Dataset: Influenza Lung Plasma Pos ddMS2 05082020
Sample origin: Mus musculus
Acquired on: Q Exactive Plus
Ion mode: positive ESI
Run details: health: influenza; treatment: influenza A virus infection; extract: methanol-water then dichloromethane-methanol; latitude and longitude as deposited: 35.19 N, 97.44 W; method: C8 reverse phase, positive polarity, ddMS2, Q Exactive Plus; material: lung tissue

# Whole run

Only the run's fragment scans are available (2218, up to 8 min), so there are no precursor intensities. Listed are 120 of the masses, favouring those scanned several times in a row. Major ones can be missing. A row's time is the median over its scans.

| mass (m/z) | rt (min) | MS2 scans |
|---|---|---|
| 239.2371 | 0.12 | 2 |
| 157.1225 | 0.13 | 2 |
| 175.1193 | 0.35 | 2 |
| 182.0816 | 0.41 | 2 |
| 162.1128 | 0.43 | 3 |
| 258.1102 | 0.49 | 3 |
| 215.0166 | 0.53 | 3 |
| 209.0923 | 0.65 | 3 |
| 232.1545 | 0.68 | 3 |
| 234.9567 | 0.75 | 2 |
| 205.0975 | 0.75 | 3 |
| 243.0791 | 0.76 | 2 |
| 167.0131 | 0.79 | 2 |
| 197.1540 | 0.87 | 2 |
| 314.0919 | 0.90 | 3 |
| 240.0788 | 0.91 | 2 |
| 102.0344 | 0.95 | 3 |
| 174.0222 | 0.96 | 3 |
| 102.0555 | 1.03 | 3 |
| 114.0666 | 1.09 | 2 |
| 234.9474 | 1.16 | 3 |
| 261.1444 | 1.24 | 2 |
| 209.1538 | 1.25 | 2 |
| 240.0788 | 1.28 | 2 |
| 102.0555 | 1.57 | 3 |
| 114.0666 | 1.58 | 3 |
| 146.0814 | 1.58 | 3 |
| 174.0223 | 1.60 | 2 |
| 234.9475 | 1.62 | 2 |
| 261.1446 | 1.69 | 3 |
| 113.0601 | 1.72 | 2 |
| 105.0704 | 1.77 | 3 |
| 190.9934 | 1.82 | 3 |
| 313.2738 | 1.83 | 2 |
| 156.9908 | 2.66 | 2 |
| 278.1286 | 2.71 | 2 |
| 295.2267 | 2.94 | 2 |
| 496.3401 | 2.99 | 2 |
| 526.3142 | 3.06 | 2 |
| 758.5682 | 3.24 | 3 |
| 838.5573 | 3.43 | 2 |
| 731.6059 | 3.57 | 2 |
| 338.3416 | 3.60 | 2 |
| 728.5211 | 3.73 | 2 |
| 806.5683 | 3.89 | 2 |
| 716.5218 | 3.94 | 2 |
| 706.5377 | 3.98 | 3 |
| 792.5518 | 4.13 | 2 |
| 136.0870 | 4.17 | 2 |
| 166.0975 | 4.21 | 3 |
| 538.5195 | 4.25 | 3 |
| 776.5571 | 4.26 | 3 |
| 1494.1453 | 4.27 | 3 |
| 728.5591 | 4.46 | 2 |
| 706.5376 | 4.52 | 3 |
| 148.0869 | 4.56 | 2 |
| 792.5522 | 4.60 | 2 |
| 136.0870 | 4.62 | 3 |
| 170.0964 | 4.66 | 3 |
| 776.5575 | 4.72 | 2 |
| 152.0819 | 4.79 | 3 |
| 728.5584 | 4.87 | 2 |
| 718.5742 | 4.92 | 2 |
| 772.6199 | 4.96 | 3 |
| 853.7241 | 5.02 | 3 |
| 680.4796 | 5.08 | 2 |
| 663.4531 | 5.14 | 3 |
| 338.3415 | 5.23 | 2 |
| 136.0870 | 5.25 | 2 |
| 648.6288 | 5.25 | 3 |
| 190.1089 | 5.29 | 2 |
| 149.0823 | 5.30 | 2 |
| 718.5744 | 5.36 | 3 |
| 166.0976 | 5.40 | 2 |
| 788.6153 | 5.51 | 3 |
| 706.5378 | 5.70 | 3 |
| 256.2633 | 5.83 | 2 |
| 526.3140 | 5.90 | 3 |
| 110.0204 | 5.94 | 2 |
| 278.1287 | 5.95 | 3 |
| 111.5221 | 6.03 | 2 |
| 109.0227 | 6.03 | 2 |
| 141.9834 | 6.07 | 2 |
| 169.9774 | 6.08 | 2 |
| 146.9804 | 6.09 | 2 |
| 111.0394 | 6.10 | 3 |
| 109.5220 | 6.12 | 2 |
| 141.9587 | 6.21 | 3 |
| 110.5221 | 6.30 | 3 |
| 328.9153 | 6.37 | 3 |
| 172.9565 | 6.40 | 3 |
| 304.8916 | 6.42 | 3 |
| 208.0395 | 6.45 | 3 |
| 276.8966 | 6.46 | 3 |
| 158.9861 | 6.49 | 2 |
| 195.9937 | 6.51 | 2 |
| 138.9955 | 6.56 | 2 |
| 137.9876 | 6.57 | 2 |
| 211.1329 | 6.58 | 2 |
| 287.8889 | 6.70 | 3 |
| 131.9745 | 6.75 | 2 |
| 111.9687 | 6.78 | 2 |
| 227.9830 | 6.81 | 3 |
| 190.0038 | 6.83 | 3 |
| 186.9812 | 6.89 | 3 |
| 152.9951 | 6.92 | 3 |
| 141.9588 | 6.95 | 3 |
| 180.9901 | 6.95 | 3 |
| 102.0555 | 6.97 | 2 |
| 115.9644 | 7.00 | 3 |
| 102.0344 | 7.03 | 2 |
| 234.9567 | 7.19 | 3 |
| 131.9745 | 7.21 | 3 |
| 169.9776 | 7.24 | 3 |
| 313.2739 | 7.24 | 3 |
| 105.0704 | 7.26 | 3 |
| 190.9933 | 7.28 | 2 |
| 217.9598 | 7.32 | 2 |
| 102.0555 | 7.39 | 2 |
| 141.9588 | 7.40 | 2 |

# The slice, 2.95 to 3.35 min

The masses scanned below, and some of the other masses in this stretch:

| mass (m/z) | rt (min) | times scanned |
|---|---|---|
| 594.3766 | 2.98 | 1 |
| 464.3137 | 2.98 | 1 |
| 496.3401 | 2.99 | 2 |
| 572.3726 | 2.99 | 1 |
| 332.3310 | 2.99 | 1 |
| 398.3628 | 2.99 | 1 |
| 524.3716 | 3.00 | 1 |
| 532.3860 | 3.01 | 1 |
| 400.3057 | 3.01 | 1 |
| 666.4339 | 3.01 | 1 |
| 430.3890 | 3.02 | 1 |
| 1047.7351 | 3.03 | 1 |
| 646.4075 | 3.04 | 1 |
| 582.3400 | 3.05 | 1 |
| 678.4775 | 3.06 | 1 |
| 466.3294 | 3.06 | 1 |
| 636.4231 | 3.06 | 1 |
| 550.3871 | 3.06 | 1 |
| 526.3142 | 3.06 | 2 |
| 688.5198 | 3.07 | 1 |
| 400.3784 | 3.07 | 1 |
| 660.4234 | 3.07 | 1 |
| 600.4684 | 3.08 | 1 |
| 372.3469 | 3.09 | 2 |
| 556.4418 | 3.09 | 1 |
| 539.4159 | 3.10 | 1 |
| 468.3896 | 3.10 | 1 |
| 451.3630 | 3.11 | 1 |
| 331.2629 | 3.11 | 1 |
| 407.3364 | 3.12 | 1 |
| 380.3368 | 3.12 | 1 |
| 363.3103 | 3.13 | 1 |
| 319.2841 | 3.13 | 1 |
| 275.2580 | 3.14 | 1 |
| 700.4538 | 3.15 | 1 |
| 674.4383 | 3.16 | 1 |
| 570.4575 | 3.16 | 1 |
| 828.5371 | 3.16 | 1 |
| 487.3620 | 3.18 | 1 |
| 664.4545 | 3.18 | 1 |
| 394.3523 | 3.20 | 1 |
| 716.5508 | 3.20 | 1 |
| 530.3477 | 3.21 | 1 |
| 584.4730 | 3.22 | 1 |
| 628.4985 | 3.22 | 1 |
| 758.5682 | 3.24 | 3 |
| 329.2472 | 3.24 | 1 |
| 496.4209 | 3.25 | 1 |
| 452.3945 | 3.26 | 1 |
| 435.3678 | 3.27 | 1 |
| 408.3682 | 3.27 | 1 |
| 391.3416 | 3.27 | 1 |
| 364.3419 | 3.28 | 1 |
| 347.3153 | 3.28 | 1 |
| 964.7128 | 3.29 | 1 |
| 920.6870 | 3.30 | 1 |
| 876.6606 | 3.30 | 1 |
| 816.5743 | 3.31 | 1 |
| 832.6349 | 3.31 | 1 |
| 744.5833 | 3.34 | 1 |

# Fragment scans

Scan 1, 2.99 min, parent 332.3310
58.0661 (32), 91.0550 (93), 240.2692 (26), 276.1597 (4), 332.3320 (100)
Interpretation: [M]+ of C23H42N; a weak lead is Benzyl-dimethyl-tetradecylammonium, CCCCCCCCCCCCCC[N+](C)(C)Cc1ccccc1 or something close to it. (p = 0.70).
Peaks:
  58.0661 = C3H8N+
  91.0550 = C7H7+
  240.2692 = C16H34N+ (loss of C7H8)
  332.3320 = C23H42N+ (precursor)

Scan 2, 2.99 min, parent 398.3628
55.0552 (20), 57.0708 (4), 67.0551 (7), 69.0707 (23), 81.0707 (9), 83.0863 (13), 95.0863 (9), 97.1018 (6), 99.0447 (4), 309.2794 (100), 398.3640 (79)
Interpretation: Ion formula C24H48NO3+; adduct and structure open. (p = 1.00).
Possible structures for C24H48NO3 [M]+ (probability):
  CCCCCCCCC=CCCCCCCCC(=O)OCC[N+](C)(C)CCO, p=0.46
  not listed, p=0.54
Peaks:
  55.0552 = C4H7+
  57.0708 = C4H9+
  67.0551 = C5H7+
  69.0707 = C5H9+
  81.0707 = C6H9+
  83.0863 = C6H11+
  95.0863 = C7H11+
  97.1018 = C7H13+
  99.0447 = C5H7O2+
  309.2794 = C20H37O2+ (loss of C4H11NO)
  398.3640 = C24H48NO3+ (precursor)

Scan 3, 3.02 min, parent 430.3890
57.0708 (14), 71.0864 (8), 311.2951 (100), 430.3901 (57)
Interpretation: Ion formula C25H52NO4+; adduct and structure open. (p = 0.93). Class: Fatty Acyls.
Peaks:
  57.0708 = C4H9+
  71.0864 = C5H11+
  311.2951 = C20H39O2+
  430.3901 = C25H52NO4+ (precursor)

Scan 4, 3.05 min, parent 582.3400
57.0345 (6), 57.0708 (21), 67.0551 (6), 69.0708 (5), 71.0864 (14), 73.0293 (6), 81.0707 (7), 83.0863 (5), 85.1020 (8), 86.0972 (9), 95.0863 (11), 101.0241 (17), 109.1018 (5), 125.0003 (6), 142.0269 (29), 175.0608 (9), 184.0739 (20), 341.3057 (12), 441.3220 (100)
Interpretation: Ion formula C27H53NO10P+; adduct and structure open. (p = 0.99). Class: Glycerophospholipids.
Peaks:
  57.0345 = C3H5O+
  57.0708 = C4H9+
  67.0551 = C5H7+
  69.0708 = C5H9+
  71.0864 = C5H11+
  73.0293 = C3H5O2+
  81.0707 = C6H9+
  83.0863 = C6H11+
  85.1020 = C6H13+
  86.0972 = C5H12N+
  95.0863 = C7H11+
  101.0241 = C4H5O3+
  109.1018 = C8H13+
  125.0003 = C2H6O4P+
  142.0269 = C2H9NO4P+
  175.0608 = C7H11O5+
  184.0739 = C5H15NO4P+
  341.3057 = C21H41O3+
  441.3220 = C25H45O6+

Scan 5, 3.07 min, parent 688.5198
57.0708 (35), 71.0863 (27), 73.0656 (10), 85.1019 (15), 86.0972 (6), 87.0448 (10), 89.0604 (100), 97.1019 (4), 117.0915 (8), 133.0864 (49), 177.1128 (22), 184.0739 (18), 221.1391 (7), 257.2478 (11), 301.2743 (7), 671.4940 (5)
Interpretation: Ion formula C34H74NO12+; adduct and structure open. (p = 0.99).
Peaks:
  57.0708 = C4H9+
  71.0863 = C5H11+
  73.0656 = C4H9O+
  85.1019 = C6H13+
  87.0448 = C4H7O2+
  89.0604 = C4H9O2+
  97.1019 = C7H13+
  117.0915 = C6H13O2+
  133.0864 = C6H13O3+
  177.1128 = C8H17O4+
  221.1391 = C10H21O5+
  301.2743 = C18H37O3+

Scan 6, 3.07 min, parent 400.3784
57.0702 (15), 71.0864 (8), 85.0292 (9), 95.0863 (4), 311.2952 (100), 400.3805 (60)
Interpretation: Ion C24H50NO3+, likely [M]+ of C24H50NO3; structure open. (p = 0.81).
Possible structures for C24H50NO3 [M]+ (probability):
  2-hydroxyethyl-dimethyl-(2-octadecanoyloxyethyl)azanium, CCCCCCCCCCCCCCCCCC(=O)OCC[N+](C)(C)CCO, p=0.49
  not listed, p=0.51
Peaks:
  57.0702 = C4H9+
  71.0864 = C5H11+
  85.0292 = C4H5O2+
  95.0863 = C7H11+
  311.2952 = C20H39O2+ (loss of C4H11NO)
  400.3805 = C24H50NO3+ (precursor)

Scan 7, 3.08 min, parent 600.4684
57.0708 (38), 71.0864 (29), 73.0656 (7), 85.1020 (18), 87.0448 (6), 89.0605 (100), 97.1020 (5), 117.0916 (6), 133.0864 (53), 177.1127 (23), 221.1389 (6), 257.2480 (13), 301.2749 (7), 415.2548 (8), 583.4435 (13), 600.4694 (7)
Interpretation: [M+NH4]+ of Polidocanol (C30H62O10); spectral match. CCCCCCCCCCCCOCCOCCOCCOCCOCCOCCOCCOCCOCCO The spectrum does not place double bonds or branches.
Peaks:
  57.0708 = C4H9+
  71.0864 = C5H11+
  73.0656 = C4H9O+
  85.1020 = C6H13+
  87.0448 = C4H7O2+
  89.0605 = C4H9O2+
  97.1020 = C7H13+
  117.0916 = C6H13O2+
  133.0864 = C6H13O3+
  177.1127 = C8H17O4+
  221.1389 = C10H21O5+
  257.2480 = C16H33O2+
  301.2749 = C18H37O3+
  415.2548 = C18H39O10+
  583.4435 = C30H63O10+ (loss of NH3)
  600.4694 = C30H66NO10+ (precursor)

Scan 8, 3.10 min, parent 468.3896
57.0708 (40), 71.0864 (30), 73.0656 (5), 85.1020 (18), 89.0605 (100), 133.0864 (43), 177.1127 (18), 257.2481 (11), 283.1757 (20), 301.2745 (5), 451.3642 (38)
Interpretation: [M+NH4]+ of C24H50O7; a weak lead is Hexaethylene glycol monododecyl ether, CCCCCCCCCCCCOCCOCCOCCOCCOCCOCCO or something close to it. (p = 0.57). Class: Organooxygen compounds.
Peaks:
  57.0708 = C4H9+
  71.0864 = C5H11+
  73.0656 = C4H9O+
  85.1020 = C6H13+
  257.2481 = C16H33O2+
  283.1757 = C12H27O7+
  451.3642 = C24H51O7+ (loss of NH3)

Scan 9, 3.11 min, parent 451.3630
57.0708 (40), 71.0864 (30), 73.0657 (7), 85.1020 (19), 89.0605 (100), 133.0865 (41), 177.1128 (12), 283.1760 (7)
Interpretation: Elutes with scan 8, and together they fit one molecule, C24H50O7, as [M+NH4]+ there and [M+H]+ here. The ion is then C24H51O7+.
Peaks:
  57.0708 = C4H9+
  71.0864 = C5H11+
  73.0657 = C4H9O+
  85.1020 = C6H13+
  283.1760 = C12H27O7+

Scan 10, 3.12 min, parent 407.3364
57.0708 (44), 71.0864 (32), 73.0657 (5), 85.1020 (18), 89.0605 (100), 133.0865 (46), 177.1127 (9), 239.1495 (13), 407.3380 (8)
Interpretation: [M+H]+, C22H46O6, CCCCCCCCCCCCOCCOCCOCCOCCOCCO, Laureth-5 [level 2] Chain isomers are possible.
Peaks:
  57.0708 = C4H9+
  71.0864 = C5H11+
  73.0657 = C4H9O+
  85.1020 = C6H13+
  239.1495 = C10H23O6+
  407.3380 = C22H47O6+ (precursor)

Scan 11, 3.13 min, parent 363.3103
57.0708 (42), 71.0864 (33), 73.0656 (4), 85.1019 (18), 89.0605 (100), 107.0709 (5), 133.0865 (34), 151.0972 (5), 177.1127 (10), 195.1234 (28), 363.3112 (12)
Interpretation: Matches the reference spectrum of 3,6,9,12-Tetraoxatetracosan-1-ol. Formula C20H42O5, ion [M+H]+, structure CCCCCCCCCCCCOCCOCCOCCOCCO. The spectrum does not place double bonds or branches.
Peaks:
  57.0708 = C4H9+
  71.0864 = C5H11+
  73.0656 = C4H9O+
  85.1019 = C6H13+
  107.0709 = C4H11O3+
  151.0972 = C6H15O4+
  195.1234 = C8H19O5+
  363.3112 = C20H43O5+ (precursor)

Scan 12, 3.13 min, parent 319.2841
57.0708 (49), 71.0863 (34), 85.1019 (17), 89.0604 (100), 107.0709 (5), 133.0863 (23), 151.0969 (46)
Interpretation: [M+H]+ of Triethylene Glycol Monododecyl Ether (C18H38O4); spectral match. CCCCCCCCCCCCOCCOCCOCCO Branching and double-bond position are not determined by this spectrum.
Peaks:
  57.0708 = C4H9+
  71.0863 = C5H11+
  85.1019 = C6H13+
  107.0709 = C4H11O3+
  151.0969 = C6H15O4+

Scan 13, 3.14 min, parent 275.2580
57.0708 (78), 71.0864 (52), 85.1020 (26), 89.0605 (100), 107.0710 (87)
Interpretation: Likely 2-(2-dodecoxyethoxy)ethanol, CCCCCCCCCCCCOCCOCCO or a close isomer (C16H34O3, [M+H]+). (p = 0.77).
Peaks:
  57.0708 = C4H9+
  71.0864 = C5H11+
  85.1020 = C6H13+
  107.0710 = C4H11O3+

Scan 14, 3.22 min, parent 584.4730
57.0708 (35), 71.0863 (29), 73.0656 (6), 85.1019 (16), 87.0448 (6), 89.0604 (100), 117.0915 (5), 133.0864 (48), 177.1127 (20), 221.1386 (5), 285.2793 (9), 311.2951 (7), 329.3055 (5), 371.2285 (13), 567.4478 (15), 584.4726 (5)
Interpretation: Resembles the [M+NH4]+ spectrum of Polidocanol (CCCCCCCCCCCCOCCOCCOCCOCCOCCOCCOCCOCCOCCO, m/z 600.4681); the precursor differs by -O. So [M+NH4]+ of C30H62O9. Most simply one oxygen fewer (a deoxy form), position undetermined. The link is tentative.
Peaks:
  57.0708 = C4H9+
  71.0863 = C5H11+
  73.0656 = C4H9O+
  85.1019 = C6H13+
  87.0448 = C4H7O2+
  89.0604 = C4H9O2+
  117.0915 = C6H13O2+
  133.0864 = C6H13O3+
  177.1127 = C8H17O4+
  285.2793 = C18H37O2+
  567.4478 = C30H63O9+ (loss of NH3)
  584.4726 = C30H66NO9+ (precursor)

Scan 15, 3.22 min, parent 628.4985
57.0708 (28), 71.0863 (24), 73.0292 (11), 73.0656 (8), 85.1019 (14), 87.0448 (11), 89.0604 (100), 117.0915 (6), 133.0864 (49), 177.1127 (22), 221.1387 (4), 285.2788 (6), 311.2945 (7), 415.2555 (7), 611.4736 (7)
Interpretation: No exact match. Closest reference: Polidocanol, CCCCCCCCCCCCOCCOCCOCCOCCOCCOCCOCCOCCOCCO ([M+NH4]+ 600.4681), shifted by +28.0313 (+C2H4). Ion C32H70NO10+, neutral C32H66O10. Reads as C2H4 more (chain two carbons longer, or two methyls). Treat the relationship as a lead only.
Peaks:
  57.0708 = C4H9+
  71.0863 = C5H11+
  73.0656 = C4H9O+
  85.1019 = C6H13+
  87.0448 = C4H7O2+
  89.0604 = C4H9O2+
  117.0915 = C6H13O2+
  133.0864 = C6H13O3+
  177.1127 = C8H17O4+
  221.1387 = C10H21O5+
  415.2555 = C18H39O10+

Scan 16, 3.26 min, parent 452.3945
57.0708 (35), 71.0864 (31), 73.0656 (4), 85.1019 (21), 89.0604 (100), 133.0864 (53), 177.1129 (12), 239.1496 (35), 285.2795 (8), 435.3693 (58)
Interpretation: [M+NH4]+ of C24H50O6; a weak lead is CCCCCCCCCCCCCCOCCOCCOCCOCCOCCO or something close to it. (p = 0.55).
Peaks:
  57.0708 = C4H9+
  71.0864 = C5H11+
  73.0656 = C4H9O+
  85.1019 = C6H13+
  239.1496 = C10H23O6+
  435.3693 = C24H51O6+ (loss of NH3)

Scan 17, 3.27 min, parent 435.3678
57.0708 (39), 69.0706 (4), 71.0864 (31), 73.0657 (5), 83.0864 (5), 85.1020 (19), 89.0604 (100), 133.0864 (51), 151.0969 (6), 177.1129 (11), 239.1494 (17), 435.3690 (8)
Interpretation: Appears at about the same time as scan 16, and together they fit one molecule, C24H50O6, as [M+NH4]+ there and [M+H]+ here. The ion is then C24H51O6+.
Peaks:
  57.0708 = C4H9+
  69.0706 = C5H9+
  71.0864 = C5H11+
  73.0657 = C4H9O+
  83.0864 = C6H11+
  85.1020 = C6H13+
  151.0969 = C6H15O4+
  239.1494 = C10H23O6+
  435.3690 = C24H51O6+ (precursor)

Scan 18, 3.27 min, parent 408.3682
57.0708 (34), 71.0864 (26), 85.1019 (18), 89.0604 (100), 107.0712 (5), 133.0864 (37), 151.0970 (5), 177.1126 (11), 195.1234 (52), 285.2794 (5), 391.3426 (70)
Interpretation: [M+NH4]+ of C22H46O5; a weak lead is 2-[2-[2-(2-tetradecoxyethoxy)ethoxy]ethoxy]ethanol, CCCCCCCCCCCCCCOCCOCCOCCOCCO or something close to it. (p = 0.69).
Peaks:
  57.0708 = C4H9+
  71.0864 = C5H11+
  85.1019 = C6H13+
  107.0712 = C4H11O3+
  151.0970 = C6H15O4+
  195.1234 = C8H19O5+
  391.3426 = C22H47O5+ (loss of NH3)

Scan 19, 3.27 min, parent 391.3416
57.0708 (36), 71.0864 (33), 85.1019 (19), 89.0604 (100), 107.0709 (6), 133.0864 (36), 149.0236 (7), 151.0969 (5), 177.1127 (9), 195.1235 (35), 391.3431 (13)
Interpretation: Appears at about the same time as scan 18, and the two masses fit one molecule, C22H46O5, as [M+NH4]+ there and [M+H]+ here. The ion is then C22H47O5+.
Peaks:
  57.0708 = C4H9+
  71.0864 = C5H11+
  85.1019 = C6H13+
  107.0709 = C4H11O3+
  151.0969 = C6H15O4+
  195.1235 = C8H19O5+
  391.3431 = C22H47O5+ (precursor)

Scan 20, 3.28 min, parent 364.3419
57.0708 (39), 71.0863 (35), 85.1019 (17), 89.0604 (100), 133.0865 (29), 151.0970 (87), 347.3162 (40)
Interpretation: [M+NH4]+ of C20H42O4; a weak lead is 2-[2-(2-tetradecoxyethoxy)ethoxy]ethanol, CCCCCCCCCCCCCCOCCOCCOCCO or something close to it. (p = 0.59).
Peaks:
  57.0708 = C4H9+
  71.0863 = C5H11+
  85.1019 = C6H13+
  151.0970 = C6H15O4+
  347.3162 = C20H43O4+ (loss of NH3)

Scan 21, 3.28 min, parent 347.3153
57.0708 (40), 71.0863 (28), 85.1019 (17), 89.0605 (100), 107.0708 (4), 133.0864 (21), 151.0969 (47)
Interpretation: Appears at about the same time as scan 20, and together they fit one molecule, C20H42O4, as [M+NH4]+ there and [M+H]+ here. That would make the ion C20H43O4+.
Peaks:
  57.0708 = C4H9+
  71.0863 = C5H11+
  85.1019 = C6H13+
  107.0708 = C4H11O3+
  151.0969 = C6H15O4+

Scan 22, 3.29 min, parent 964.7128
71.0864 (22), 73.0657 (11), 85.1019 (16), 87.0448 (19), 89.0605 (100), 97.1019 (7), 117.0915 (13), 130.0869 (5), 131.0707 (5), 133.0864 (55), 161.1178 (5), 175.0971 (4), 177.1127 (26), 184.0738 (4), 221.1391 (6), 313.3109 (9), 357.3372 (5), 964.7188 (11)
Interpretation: Ion C48H102NO17+, likely [M+NH4]+ of C48H98O17; structure open. (p = 0.97).
Peaks:
  71.0864 = C5H11+
  73.0657 = C4H9O+
  85.1019 = C6H13+
  87.0448 = C4H7O2+
  89.0605 = C4H9O2+
  97.1019 = C7H13+
  117.0915 = C6H13O2+
  131.0707 = C6H11O3+
  133.0864 = C6H13O3+
  161.1178 = C8H17O3+
  175.0971 = C8H15O4+
  177.1127 = C8H17O4+
  221.1391 = C10H21O5+
  313.3109 = C20H41O2+
  357.3372 = C22H45O3+
  964.7188 = C48H102NO17+ (precursor)

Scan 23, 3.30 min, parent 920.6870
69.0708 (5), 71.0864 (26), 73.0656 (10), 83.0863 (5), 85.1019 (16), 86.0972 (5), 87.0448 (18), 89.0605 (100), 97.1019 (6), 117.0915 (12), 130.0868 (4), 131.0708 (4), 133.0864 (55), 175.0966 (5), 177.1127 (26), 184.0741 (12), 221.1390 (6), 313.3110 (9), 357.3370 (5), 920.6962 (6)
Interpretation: [M+NH4]+ of C46H94O16; a weak lead is CCCCCCCCCCCCCCCCOCCOCCOCCOCCOCCOCCOCCOCCOCCOCCOCCOCCOCCOCCOCCO or something close to it. (p = 0.51).
Possible structures for C46H94O16 [M+NH4]+ (probability):
  CCCCCCCCCCCCCCCCOCCOCCOCCOCCOCCOCCOCCOCCOCCOCCOCCOCCOCCOCCOCCO, p=0.37
  not listed, p=0.63
Peaks:
  69.0708 = C5H9+
  71.0864 = C5H11+
  73.0656 = C4H9O+
  83.0863 = C6H11+
  85.1019 = C6H13+
  87.0448 = C4H7O2+
  89.0605 = C4H9O2+
  97.1019 = C7H13+
  117.0915 = C6H13O2+
  131.0708 = C6H11O3+
  133.0864 = C6H13O3+
  175.0966 = C8H15O4+
  177.1127 = C8H17O4+
  221.1390 = C10H21O5+
  313.3110 = C20H41O2+
  357.3370 = C22H45O3+
  920.6962 = C46H98NO16+ (precursor)

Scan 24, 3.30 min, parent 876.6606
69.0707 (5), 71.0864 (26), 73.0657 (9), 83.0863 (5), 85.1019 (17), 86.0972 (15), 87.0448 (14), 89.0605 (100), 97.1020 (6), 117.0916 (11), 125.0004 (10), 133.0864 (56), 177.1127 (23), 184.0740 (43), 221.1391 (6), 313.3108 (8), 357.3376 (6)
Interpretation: By mass alone: 117.0916 C6H13O2+, 97.1020 C7H13+, 89.0605 C4H9O2+, 87.0448 C4H7O2+, 86.0972 C5H12N+, 85.1019 C6H13+, 83.0863 C6H11+, 73.0657 C4H9O+, 71.0864 C5H11+. Often a marker: 89.0605 (polyethylene glycol unit); isomers are possible.

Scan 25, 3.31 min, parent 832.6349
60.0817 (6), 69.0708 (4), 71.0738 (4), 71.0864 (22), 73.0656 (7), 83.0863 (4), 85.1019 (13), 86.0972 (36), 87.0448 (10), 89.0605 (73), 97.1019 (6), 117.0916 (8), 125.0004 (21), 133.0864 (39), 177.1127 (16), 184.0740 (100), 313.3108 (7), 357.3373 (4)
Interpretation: By mass alone: 117.0916 C6H13O2+, 97.1019 C7H13+, 89.0605 C4H9O2+, 87.0448 C4H7O2+, 86.0972 C5H12N+, 85.1019 C6H13+, 73.0656 C4H9O+, 71.0864 C5H11+, 60.0817 C3H10N+. Often a marker: 89.0605 (polyethylene glycol unit); isomers are possible.

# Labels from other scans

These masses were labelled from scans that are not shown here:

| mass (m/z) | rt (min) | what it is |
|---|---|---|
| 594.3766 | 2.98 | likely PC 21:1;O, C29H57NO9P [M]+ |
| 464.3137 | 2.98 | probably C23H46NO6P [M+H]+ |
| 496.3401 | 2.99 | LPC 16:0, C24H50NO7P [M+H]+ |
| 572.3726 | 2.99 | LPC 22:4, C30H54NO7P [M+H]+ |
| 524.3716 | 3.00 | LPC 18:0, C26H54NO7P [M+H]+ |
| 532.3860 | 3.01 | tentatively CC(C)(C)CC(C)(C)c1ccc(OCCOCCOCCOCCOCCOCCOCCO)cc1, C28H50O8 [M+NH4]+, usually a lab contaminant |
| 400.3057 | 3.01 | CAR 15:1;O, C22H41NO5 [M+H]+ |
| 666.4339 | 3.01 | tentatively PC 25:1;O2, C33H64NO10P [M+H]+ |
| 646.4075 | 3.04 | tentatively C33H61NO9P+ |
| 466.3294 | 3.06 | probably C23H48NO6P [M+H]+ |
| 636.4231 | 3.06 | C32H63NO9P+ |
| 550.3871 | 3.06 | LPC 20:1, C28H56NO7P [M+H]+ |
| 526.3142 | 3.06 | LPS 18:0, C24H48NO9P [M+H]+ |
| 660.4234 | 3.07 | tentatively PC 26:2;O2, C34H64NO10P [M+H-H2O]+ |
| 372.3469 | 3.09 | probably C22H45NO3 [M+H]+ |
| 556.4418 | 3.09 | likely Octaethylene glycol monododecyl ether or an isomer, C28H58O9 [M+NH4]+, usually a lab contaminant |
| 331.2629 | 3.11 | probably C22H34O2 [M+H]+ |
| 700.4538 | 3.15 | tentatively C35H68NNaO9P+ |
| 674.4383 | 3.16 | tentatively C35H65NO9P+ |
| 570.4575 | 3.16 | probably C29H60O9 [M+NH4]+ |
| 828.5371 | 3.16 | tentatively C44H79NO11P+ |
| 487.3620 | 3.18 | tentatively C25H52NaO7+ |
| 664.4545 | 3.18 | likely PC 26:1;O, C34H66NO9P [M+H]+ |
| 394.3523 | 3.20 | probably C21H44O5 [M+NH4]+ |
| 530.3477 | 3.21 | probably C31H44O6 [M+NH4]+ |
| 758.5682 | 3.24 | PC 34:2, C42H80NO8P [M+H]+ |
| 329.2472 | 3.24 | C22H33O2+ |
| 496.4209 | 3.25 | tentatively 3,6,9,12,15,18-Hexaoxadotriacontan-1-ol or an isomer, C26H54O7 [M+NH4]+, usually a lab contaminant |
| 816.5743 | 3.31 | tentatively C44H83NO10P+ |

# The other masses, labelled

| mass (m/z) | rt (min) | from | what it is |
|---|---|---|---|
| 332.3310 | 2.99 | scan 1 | tentatively Benzyl-dimethyl-tetradecylammonium or an isomer, C23H42N [M]+, usually a lab contaminant |
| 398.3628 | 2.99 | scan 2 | C24H48NO3+ |
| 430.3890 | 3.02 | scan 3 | C25H52NO4+ |
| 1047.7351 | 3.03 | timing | probably [2M+H]+ of the molecule that gives 524.3716 (LPC 18:0) |
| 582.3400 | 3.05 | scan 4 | C27H53NO10P+ |
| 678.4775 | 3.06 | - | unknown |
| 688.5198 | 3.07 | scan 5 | C34H74NO12+, in a PEG-type series, so probably a contaminant |
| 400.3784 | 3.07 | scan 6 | probably C24H50NO3 [M]+ |
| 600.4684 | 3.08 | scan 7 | putatively Polidocanol or an isomer, C30H62O10 [M+NH4]+, usually a lab contaminant |
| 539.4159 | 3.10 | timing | probably [M+H]+ of the molecule that gives 556.4418 (likely Octaethylene glycol monododecyl ether or an isomer), usually a lab contaminant |
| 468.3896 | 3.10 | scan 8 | tentatively Hexaethylene glycol monododecyl ether or an isomer, C24H50O7 [M+NH4]+, usually a lab contaminant |
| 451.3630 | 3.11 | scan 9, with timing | probably [M+H]+ of the molecule that gives 468.3896 (tentatively Hexaethylene glycol monododecyl ether or an isomer), usually a lab contaminant |
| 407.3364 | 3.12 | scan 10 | putatively Laureth-5 or an isomer, C22H46O6 [M+H]+, usually a lab contaminant |
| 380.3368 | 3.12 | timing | probably [M+NH4]+ of the molecule that gives 363.3103 (putatively 3,6,9,12-Tetraoxatetracosan-1-ol or an isomer), usually a lab contaminant |
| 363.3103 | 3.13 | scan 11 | putatively 3,6,9,12-Tetraoxatetracosan-1-ol or an isomer, C20H42O5 [M+H]+, usually a lab contaminant |
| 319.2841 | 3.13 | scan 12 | putatively Triethylene Glycol Monododecyl Ether or an isomer, C18H38O4 [M+H]+, usually a lab contaminant |
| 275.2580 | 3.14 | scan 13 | likely 2-(2-dodecoxyethoxy)ethanol or an isomer, C16H34O3 [M+H]+, usually a lab contaminant |
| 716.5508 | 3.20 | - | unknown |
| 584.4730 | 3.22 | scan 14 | probably C30H62O9 [M+NH4]+, in a PEG-type series, so probably a contaminant |
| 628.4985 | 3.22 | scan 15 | probably C32H66O10 [M+NH4]+, in a PEG-type series, so probably a contaminant |
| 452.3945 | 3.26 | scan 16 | tentatively CCCCCCCCCCCCCCOCCOCCOCCOCCOCCO or an isomer, C24H50O6 [M+NH4]+, usually a lab contaminant |
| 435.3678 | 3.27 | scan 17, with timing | probably [M+H]+ of the molecule that gives 452.3945 (tentatively CCCCCCCCCCCCCCOCCOCCOCCOCCOCCO or an isomer), usually a lab contaminant |
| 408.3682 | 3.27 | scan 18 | tentatively 2-[2-[2-(2-tetradecoxyethoxy)ethoxy]ethoxy]ethanol or an isomer, C22H46O5 [M+NH4]+, usually a lab contaminant |
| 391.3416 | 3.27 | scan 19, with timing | probably [M+H]+ of the molecule that gives 408.3682 (C22H46O5), usually a lab contaminant |
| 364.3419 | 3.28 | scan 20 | tentatively 2-[2-(2-tetradecoxyethoxy)ethoxy]ethanol or an isomer, C20H42O4 [M+NH4]+, usually a lab contaminant |
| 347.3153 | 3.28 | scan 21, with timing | probably [M+H]+ of the molecule that gives 364.3419 (tentatively 2-[2-(2-tetradecoxyethoxy)ethoxy]ethanol or an isomer), usually a lab contaminant |
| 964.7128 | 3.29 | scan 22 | probably C48H98O17 [M+NH4]+ |
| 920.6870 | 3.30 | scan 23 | tentatively CCCCCCCCCCCCCCCCOCCOCCOCCOCCOCCOCCOCCOCCOCCOCCOCCOCCOCCOCCOCCO or an isomer, C46H94O16 [M+NH4]+, usually a lab contaminant |
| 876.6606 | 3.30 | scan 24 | unknown |
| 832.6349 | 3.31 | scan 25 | unknown |
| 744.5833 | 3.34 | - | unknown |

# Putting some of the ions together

- At 3.00 min, 2 masses probably come from one molecule, LPC 18:0 (C26H54NO7P): 524.3716 [M+H]+ and 1047.7351 [2M+H]+.
- At 3.09 min, 2 masses probably come from one molecule, likely Octaethylene glycol monododecyl ether or an isomer (C28H58O9), usually a lab contaminant: 556.4418 [M+NH4]+ and 539.4159 [M+H]+.
- At 3.10 min, 2 masses probably come from one molecule, tentatively Hexaethylene glycol monododecyl ether or an isomer (C24H50O7), usually a lab contaminant: 468.3896 [M+NH4]+ and 451.3630 [M+H]+.
- At 3.13 min, 2 masses probably come from one molecule, putatively 3,6,9,12-Tetraoxatetracosan-1-ol or an isomer (C20H42O5), usually a lab contaminant: 363.3103 [M+H]+ and 380.3368 [M+NH4]+.
- At 3.26 min, 2 masses probably come from one molecule, tentatively CCCCCCCCCCCCCCOCCOCCOCCOCCOCCO or an isomer (C24H50O6), usually a lab contaminant: 452.3945 [M+NH4]+ and 435.3678 [M+H]+.
- At 3.27 min, 2 masses probably come from one molecule, tentatively 2-[2-[2-(2-tetradecoxyethoxy)ethoxy]ethoxy]ethanol or an isomer (C22H46O5), usually a lab contaminant: 408.3682 [M+NH4]+ and 391.3416 [M+H]+.
- At 3.28 min, 2 masses probably come from one molecule, tentatively 2-[2-(2-tetradecoxyethoxy)ethoxy]ethanol or an isomer (C20H42O4), usually a lab contaminant: 364.3419 [M+NH4]+ and 347.3153 [M+H]+.